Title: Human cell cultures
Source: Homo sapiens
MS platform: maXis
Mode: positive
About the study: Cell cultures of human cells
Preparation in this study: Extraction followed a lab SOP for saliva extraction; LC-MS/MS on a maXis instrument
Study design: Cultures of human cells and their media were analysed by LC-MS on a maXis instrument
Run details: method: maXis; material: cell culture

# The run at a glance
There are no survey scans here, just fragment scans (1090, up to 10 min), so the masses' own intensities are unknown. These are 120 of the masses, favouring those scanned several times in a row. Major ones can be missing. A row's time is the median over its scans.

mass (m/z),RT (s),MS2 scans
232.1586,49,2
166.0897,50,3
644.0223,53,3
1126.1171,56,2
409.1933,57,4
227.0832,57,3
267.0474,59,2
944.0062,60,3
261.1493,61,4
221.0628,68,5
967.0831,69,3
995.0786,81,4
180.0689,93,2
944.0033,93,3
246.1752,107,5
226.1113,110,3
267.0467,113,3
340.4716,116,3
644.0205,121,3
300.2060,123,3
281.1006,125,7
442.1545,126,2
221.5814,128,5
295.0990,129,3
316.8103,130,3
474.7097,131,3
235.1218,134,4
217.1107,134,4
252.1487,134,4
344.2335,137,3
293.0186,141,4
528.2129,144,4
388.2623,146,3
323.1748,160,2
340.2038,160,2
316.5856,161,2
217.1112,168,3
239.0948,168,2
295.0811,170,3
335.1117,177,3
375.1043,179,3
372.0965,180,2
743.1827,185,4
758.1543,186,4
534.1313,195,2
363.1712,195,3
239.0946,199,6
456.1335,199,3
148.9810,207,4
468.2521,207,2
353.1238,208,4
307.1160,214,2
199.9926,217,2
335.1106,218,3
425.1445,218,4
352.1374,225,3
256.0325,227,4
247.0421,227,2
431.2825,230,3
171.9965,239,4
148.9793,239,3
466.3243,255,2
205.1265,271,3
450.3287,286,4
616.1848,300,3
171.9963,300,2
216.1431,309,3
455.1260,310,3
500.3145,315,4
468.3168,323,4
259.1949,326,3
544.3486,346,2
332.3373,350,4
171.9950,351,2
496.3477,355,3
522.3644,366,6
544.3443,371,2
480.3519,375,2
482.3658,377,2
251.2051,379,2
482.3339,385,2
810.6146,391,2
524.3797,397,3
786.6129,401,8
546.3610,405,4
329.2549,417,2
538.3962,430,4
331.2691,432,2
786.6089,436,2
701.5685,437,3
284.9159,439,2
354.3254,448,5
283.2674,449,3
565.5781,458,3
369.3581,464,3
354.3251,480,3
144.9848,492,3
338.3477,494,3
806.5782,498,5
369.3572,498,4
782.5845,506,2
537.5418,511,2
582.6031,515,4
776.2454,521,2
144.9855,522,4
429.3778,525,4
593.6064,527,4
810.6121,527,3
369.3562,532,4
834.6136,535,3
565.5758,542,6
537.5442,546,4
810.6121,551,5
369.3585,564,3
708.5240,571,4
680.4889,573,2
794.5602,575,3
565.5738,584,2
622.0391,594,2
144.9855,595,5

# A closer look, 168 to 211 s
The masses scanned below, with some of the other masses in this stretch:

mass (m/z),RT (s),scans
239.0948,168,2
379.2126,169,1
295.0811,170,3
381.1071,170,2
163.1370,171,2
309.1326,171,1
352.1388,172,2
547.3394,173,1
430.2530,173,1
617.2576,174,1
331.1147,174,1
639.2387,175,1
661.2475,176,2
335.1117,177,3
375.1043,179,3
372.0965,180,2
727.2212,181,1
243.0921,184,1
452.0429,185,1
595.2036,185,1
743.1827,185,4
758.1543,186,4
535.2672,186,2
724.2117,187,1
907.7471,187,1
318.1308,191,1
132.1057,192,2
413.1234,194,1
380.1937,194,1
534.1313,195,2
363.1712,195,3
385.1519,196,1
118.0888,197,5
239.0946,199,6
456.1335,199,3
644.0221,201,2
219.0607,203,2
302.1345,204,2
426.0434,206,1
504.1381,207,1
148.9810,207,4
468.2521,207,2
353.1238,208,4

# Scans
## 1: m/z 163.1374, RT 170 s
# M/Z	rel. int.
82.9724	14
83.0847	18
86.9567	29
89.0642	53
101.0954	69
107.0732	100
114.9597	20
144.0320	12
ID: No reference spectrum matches. No confident formula. Neutral losses: C4H8 to 107.0732.

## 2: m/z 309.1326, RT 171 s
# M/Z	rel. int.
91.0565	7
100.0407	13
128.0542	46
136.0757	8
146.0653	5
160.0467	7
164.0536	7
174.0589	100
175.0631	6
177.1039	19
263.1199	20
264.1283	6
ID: [M+H]+ of C15H20N2O3S, probably benzylpenilloic acid, CC1(C)SC(CNC(=O)Cc2ccccc2)NC1C(=O)O. Class: Carboxylic acids and derivatives.
Annotated peaks: 91.0565 C4H11S+; 100.0407 C4H6NO2+; 128.0542 C6H10NS+ (C9H11NO3 lost); 136.0757 C8H10NO+ (C7H11NO2S lost); 146.0653 C6H12NOS+ (C9H9NO2 lost); 164.0536 C9H10NS+ (C6H11NO3 lost); 174.0589 C7H12NO2S+ (C8H9NO lost); 177.1039 C10H13N2O+ (C5H8O2S lost); 263.1199 C14H19N2OS+ (CH2O2 lost)
Structure candidates for C15H20N2O3S [M+H]+, most likely first: benzylpenilloic acid, CC1(C)SC(CNC(=O)Cc2ccccc2)NC1C(=O)O 0.78; other 0.22

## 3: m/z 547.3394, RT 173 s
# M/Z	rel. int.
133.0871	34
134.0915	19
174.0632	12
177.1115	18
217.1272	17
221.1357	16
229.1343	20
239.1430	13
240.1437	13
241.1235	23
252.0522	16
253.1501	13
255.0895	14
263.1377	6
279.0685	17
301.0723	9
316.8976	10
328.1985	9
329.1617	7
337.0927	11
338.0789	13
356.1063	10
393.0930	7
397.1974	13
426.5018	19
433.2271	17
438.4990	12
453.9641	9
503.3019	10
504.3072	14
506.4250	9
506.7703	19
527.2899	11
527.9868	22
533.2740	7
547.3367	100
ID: Ion formula C24H51O13+; adduct and structure open. This scan alone may not settle the call.

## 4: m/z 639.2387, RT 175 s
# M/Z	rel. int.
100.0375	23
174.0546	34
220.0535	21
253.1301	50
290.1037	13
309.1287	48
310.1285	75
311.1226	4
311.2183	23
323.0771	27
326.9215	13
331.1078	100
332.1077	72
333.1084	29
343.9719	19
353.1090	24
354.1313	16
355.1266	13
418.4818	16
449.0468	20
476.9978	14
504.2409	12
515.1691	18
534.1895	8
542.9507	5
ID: Elutes with scan 2, and together they fit one molecule, C15H20N2O3S, as [M+H]+ there and [2M+Na]+ here. That would make the ion C30H40N4NaO6S2+.
Annotated peaks: 100.0375 C2H7NNaO2+; 449.0468 C22H18NaO5S2+ (C8H22N4O lost)

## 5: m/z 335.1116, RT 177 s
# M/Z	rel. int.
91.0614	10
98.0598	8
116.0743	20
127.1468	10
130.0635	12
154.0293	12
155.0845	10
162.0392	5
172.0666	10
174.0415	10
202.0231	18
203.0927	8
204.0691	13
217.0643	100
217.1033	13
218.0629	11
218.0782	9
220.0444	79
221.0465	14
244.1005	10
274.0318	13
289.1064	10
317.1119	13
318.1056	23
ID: [M+H]+ of C16H18N2O4S; probably Penicillin G, CC1(C)SC2C(NC(=O)Cc3ccccc3)C(=O)N2C1C(=O)O or a near isomer. This scan alone may not settle the call.
Annotated peaks: 98.0598 C5H8NO+; 155.0845 C12H11+ (C4H8N2O4S lost); 162.0392 C9H8NS+ (C7H11NO4 lost); 204.0691 C8H14NO3S+ (C8H5NO lost); 217.0643 C8H13N2O3S+ (C8H6O lost); 220.0444 C11H10NO2S+ (C5H9NO2 lost)

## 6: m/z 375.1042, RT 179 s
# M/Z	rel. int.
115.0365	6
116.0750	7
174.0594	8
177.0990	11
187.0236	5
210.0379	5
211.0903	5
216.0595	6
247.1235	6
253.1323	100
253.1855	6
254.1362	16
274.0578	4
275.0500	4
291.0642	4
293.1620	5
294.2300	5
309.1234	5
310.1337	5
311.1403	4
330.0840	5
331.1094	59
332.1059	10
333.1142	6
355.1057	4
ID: Ion C16H20N2NaO5S+, likely [M+Na]+ of C16H20N2O5S; structure open.
Annotated peaks: 115.0365 C3H8NaO3+; 174.0594 C7H12NO2S+; 177.0990 C8H14N2NaO+ (C8H6O4S lost); 187.0236 C11H7OS+ (C5H13N2NaO4 lost); 253.1323 C14H18N2NaO+ (C2H2O4S lost); 309.1234 C16H18N2NaO3+ (H2O2S lost); 311.1403 C16H20N2NaO3+ (O2S lost); 331.1094 C15H20N2NaO3S+ (CO2 lost)
Structure candidates for C16H20N2O5S [M+Na]+, most likely first: Benzylpenicilloic acid, CC1(C)SC(C(NC(=O)Cc2ccccc2)C(=O)O)NC1C(=O)O 0.53; CC(C)(S)C(NC=C(NC(=O)Cc1ccccc1)C(=O)O)C(=O)O 0.10; CC1(C)C(C(=O)O)N2C(=O)C(NC(=O)Cc3ccccc3)C2[SH]1O 0.05; other 0.32

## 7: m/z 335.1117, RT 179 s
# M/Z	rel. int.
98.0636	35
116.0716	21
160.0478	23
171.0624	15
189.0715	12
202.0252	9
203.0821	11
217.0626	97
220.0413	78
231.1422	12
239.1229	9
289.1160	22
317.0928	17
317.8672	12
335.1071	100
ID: [M+H]+ of C16H18N2O4S; probably Penicillin G, CC1(C)SC2C(NC(=O)Cc3ccccc3)C(=O)N2C1C(=O)O or a near isomer.
Annotated peaks: 116.0716 C5H10NO2+; 203.0821 C11H11N2O2+ (C5H8O2S lost); 217.0626 C11H9N2O3+ (C5H10OS lost); 335.1071 precursor

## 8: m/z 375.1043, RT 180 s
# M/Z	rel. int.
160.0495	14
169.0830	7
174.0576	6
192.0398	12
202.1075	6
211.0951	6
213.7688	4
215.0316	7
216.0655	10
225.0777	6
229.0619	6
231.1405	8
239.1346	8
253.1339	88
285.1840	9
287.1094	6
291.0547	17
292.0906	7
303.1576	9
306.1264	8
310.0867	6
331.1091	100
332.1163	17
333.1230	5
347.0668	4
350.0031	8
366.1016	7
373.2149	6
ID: Ion C16H20N2NaO5S+, likely [M+Na]+ of C16H20N2O5S; structure open. This scan alone may not settle the call.
Annotated peaks: 215.0316 C10H8NaO4+ (C6H12N2OS lost); 231.1405 C15H19O2+ (CHN2NaO3S lost); 253.1339 C14H18N2NaO+ (C2H2O4S lost); 331.1091 C15H20N2NaO3S+ (CO2 lost); 347.0668 C14H16N2NaO5S+ (C2H4 lost)
Structure candidates for C16H20N2O5S [M+Na]+, most likely first: Benzylpenicilloic acid, CC1(C)SC(C(NC(=O)Cc2ccccc2)C(=O)O)NC1C(=O)O 0.43; CC(C)(S)C(NC=C(NC(=O)Cc1ccccc1)C(=O)O)C(=O)O 0.08; CC1(C)C(C(=O)O)N2C(=O)C(NC(=O)Cc3ccccc3)C2[SH]1O 0.04; other 0.45

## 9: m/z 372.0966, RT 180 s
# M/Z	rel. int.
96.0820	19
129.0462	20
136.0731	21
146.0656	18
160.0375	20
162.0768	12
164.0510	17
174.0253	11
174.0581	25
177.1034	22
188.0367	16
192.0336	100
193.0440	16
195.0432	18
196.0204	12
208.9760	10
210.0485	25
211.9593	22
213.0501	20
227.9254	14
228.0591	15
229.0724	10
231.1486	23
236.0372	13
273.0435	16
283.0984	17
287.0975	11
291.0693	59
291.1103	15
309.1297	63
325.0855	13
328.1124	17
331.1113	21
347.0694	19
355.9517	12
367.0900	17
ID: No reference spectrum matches. No confident formula. Neutral losses: C6H12O6 to 192.0336. Low-mass fragments fit 96.0820 C6H10N+.

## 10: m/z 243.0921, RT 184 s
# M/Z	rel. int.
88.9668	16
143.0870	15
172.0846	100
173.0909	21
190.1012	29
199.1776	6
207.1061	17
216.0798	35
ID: Best ion formula, uncertain: C12H11N4O2+. This scan alone may not settle the call.

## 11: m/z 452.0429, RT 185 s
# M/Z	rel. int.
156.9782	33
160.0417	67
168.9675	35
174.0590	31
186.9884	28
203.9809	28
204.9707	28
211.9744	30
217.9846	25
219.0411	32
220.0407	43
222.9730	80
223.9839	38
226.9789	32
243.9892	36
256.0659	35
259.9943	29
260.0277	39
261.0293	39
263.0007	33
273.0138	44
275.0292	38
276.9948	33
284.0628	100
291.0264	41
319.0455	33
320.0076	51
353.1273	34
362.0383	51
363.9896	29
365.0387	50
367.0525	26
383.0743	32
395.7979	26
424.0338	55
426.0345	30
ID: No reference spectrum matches. Formula candidates: C17H14N3O10S+ 0.26.

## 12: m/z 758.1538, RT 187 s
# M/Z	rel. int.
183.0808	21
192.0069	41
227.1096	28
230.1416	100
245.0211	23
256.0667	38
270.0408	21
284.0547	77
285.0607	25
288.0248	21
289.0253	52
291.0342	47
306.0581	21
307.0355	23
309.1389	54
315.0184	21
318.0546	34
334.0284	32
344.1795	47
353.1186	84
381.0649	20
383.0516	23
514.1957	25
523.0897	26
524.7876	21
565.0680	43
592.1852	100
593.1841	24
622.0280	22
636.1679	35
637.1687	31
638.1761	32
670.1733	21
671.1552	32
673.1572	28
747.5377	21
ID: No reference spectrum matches. Formula candidates: C41H28NO14+ 0.13.

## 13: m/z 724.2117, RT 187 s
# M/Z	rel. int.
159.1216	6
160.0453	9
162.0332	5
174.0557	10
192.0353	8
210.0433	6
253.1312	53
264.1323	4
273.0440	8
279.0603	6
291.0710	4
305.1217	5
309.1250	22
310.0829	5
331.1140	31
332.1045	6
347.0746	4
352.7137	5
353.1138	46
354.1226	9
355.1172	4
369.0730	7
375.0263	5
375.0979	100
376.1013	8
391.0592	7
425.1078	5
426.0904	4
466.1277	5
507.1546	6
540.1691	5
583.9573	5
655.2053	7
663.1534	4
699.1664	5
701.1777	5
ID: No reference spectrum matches. No confident formula.

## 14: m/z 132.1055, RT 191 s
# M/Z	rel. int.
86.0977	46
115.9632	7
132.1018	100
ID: Ion C6H14NO2+, likely [M+H]+ of C6H13NO2; structure open. Class: Carboxylic acids and derivatives.
Annotated peaks: 86.0977 C5H12N+ (CH2O2 lost); 132.1018 precursor
Structure candidates for C6H13NO2 [M+H]+, most likely first: Isoleucine, CCC(C)C(N)C(=O)O 0.13; Leucine, CC(C)CC(N)C(=O)O 0.05; other 0.82

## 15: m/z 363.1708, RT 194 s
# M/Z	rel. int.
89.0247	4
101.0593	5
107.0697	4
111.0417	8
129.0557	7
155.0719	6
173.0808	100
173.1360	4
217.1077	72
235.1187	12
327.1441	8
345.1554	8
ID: [M+H]+ of C16H26O9; best candidate, uncertain: O=C(O)CCCCC(=O)OCCOCCOC(=O)CCCCC(=O)O. Class: Carboxylic acids and derivatives.
Annotated peaks: 89.0247 C3H5O3+; 101.0593 C5H9O2+; 107.0697 C4H11O3+; 129.0557 C6H9O3+; 155.0719 C8H11O3+; 173.0808 C8H13O4+ (C8H14O5 lost); 217.1077 C10H17O5+ (C6H10O4 lost); 235.1187 C10H19O6+ (C6H8O3 lost); 327.1441 C16H23O7+ (2 H2O lost); 345.1554 C16H25O8+ (H2O lost)
Structure candidates for C16H26O9 [M+H]+, most likely first: O=C(O)CCCCC(=O)OCCOCCOC(=O)CCCCC(=O)O 0.54; other 0.46

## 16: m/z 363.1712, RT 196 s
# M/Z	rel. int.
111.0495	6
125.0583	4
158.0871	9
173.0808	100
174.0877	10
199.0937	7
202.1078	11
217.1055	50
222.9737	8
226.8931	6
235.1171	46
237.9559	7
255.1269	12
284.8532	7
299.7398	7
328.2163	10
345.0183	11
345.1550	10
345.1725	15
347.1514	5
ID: [M+H]+ of C16H26O9; best candidate, uncertain: O=C(O)CCCCC(=O)OCCOCCOC(=O)CCCCC(=O)O. Class: Carboxylic acids and derivatives. This scan alone may not settle the call.
Annotated peaks: 173.0808 C8H13O4+ (C8H14O5 lost); 217.1055 C10H17O5+ (C6H10O4 lost); 235.1171 C10H19O6+ (C6H8O3 lost); 345.1550 C16H25O8+ (H2O lost)
Structure candidates for C16H26O9 [M+H]+, most likely first: O=C(O)CCCCC(=O)OCCOCCOC(=O)CCCCC(=O)O 0.52; other 0.48

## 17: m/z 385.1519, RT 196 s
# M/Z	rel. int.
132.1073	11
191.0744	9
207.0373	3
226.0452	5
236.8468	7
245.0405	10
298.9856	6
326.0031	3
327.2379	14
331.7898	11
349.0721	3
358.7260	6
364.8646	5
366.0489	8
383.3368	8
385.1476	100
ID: Elutes with scan 15, and together they fit one molecule, C16H26O9, as [M+H]+ there and [M+Na]+ here. So this ion is probably C16H26NaO9+.

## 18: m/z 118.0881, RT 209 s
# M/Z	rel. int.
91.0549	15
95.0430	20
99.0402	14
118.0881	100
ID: Ion formula C5H12NO2+; adduct and structure open. This scan alone may not settle the call.

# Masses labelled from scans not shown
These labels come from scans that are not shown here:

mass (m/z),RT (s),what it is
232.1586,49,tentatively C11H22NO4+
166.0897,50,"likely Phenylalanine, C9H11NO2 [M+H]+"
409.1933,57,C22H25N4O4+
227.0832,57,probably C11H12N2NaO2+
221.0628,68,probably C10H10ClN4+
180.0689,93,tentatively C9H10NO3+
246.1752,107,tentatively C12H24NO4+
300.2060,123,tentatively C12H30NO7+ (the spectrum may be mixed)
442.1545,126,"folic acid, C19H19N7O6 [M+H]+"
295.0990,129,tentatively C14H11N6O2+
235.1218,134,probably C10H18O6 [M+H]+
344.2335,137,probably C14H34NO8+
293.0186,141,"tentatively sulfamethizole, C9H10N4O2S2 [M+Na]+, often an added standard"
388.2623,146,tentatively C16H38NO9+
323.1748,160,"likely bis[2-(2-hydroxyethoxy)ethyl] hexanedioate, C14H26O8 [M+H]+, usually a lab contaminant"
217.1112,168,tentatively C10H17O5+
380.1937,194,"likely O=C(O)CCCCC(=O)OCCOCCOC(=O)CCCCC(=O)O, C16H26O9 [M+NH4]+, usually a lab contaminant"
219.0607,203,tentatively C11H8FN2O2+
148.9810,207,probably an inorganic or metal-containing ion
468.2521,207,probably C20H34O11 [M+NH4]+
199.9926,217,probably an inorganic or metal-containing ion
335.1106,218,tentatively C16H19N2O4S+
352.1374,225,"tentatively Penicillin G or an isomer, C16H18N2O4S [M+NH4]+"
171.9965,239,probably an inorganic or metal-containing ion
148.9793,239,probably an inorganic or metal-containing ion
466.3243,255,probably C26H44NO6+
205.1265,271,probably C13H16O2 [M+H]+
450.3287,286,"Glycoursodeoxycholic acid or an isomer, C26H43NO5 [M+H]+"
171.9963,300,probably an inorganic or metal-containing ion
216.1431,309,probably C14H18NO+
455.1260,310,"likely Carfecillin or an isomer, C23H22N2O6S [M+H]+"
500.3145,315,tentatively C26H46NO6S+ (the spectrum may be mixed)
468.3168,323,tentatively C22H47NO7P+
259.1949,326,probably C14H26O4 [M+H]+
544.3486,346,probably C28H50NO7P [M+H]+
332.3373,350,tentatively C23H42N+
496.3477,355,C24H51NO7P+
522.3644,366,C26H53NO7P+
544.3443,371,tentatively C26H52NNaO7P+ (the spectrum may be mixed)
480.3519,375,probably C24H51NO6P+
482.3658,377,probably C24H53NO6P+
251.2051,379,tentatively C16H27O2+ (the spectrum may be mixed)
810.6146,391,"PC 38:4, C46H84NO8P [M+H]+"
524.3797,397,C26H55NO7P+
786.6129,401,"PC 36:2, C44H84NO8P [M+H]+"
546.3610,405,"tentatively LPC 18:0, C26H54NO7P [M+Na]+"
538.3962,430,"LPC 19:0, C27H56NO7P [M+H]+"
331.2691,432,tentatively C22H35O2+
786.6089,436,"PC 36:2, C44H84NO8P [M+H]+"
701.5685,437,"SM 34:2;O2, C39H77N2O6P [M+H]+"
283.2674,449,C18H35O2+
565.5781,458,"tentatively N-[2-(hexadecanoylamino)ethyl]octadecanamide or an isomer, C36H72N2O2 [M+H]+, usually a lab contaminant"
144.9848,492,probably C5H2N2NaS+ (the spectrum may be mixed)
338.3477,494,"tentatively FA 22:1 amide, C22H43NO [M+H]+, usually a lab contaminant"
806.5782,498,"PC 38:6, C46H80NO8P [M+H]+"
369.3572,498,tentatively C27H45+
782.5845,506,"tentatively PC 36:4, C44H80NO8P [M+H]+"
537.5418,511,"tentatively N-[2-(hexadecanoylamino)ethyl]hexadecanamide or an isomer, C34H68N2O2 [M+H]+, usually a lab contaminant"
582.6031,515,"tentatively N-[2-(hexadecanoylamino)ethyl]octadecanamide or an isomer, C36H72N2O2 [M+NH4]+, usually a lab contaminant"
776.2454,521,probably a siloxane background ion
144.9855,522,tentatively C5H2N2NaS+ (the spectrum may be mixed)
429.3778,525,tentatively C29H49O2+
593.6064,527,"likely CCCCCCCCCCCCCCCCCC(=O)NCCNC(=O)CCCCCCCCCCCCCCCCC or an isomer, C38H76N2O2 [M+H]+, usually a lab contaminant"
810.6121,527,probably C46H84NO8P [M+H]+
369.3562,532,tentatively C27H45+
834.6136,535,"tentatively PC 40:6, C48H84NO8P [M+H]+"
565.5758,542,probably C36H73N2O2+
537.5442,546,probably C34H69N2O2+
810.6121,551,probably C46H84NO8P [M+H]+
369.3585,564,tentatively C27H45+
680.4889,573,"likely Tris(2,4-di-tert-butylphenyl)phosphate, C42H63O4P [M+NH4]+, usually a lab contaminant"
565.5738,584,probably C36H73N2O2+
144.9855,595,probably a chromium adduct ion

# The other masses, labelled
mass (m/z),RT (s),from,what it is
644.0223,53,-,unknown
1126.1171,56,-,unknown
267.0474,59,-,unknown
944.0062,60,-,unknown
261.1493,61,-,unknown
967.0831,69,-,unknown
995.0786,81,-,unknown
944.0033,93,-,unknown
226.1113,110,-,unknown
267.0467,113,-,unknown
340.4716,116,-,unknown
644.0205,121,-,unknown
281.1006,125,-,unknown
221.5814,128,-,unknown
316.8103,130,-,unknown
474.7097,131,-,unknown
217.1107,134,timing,probably [M+H-H2O]+ of the molecule that gives 235.1218 (C10H18O6)
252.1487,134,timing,probably [M+NH4]+ of the molecule that gives 235.1218 (C10H18O6)
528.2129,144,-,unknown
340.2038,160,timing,"probably [M+NH4]+ of the molecule that gives 323.1748 (likely bis[2-(2-hydroxyethoxy)ethyl] hexanedioate), usually a lab contaminant"
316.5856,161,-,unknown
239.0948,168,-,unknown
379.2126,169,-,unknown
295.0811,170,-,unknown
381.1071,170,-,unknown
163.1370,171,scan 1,unknown
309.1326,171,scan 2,"likely benzylpenilloic acid, C15H20N2O3S [M+H]+"
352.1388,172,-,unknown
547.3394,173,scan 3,probably C24H51O13+
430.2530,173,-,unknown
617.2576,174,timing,probably [2M+H]+ of the molecule that gives 309.1326 (likely benzylpenilloic acid)
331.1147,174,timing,probably [M+Na]+ of the molecule that gives 309.1326 (likely benzylpenilloic acid)
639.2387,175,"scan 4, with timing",probably [2M+Na]+ of the molecule that gives 309.1326 (likely benzylpenilloic acid)
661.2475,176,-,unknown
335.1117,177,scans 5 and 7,"likely Penicillin G or an isomer, C16H18N2O4S [M+H]+"
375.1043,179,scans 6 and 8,probably C16H20N2O5S [M+Na]+
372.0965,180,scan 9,unknown
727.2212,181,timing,probably [2M+Na]+ of the molecule that gives 375.1043 (C16H20N2O5S)
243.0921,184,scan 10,tentatively C12H11N4O2+
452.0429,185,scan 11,unknown
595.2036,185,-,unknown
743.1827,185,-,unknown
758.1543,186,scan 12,unknown
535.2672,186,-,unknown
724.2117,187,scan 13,unknown
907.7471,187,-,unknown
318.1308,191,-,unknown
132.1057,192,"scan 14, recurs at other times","probably C6H13NO2 [M+H]+ (perhaps background, or a peak's tail)"
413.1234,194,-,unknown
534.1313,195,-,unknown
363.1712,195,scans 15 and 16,"tentatively O=C(O)CCCCC(=O)OCCOCCOC(=O)CCCCC(=O)O, C16H26O9 [M+H]+, usually a lab contaminant"
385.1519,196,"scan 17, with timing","probably [M+Na]+ of the molecule that gives 380.1937 (likely O=C(O)CCCCC(=O)OCCOCCOC(=O)CCCCC(=O)O), usually a lab contaminant"
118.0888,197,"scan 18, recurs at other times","probably C5H12NO2+ (perhaps background, or a peak's tail)"
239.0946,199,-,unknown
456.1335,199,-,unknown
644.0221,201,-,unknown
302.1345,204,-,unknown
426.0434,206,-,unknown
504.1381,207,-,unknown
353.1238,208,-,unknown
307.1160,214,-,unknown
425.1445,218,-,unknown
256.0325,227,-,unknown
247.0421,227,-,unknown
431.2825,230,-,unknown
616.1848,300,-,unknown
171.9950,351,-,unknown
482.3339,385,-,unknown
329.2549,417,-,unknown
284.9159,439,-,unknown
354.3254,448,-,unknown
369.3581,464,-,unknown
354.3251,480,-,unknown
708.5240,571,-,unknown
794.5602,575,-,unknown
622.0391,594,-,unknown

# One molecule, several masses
- At 134 s, 3 masses probably come from one molecule, C10H18O6: 235.1218 [M+H]+, 252.1487 [M+NH4]+ and 217.1107 [M+H-H2O]+.
- At 160 s, 2 masses probably come from one molecule, likely bis[2-(2-hydroxyethoxy)ethyl] hexanedioate (C14H26O8), usually a lab contaminant: 323.1748 [M+H]+ and 340.2038 [M+NH4]+.
- At 171 s, 4 masses probably come from one molecule, likely benzylpenilloic acid (C15H20N2O3S): 309.1326 [M+H]+, 331.1147 [M+Na]+, 617.2576 [2M+H]+ and 639.2387 [2M+Na]+.
- At 179 s, 2 masses probably come from one molecule, C16H20N2O5S: 375.1043 [M+Na]+ and 727.2212 [2M+Na]+.
- At 194 s, 2 masses probably come from one molecule, likely O=C(O)CCCCC(=O)OCCOCCOC(=O)CCCCC(=O)O (C16H26O9), usually a lab contaminant: 380.1937 [M+NH4]+ and 385.1519 [M+Na]+.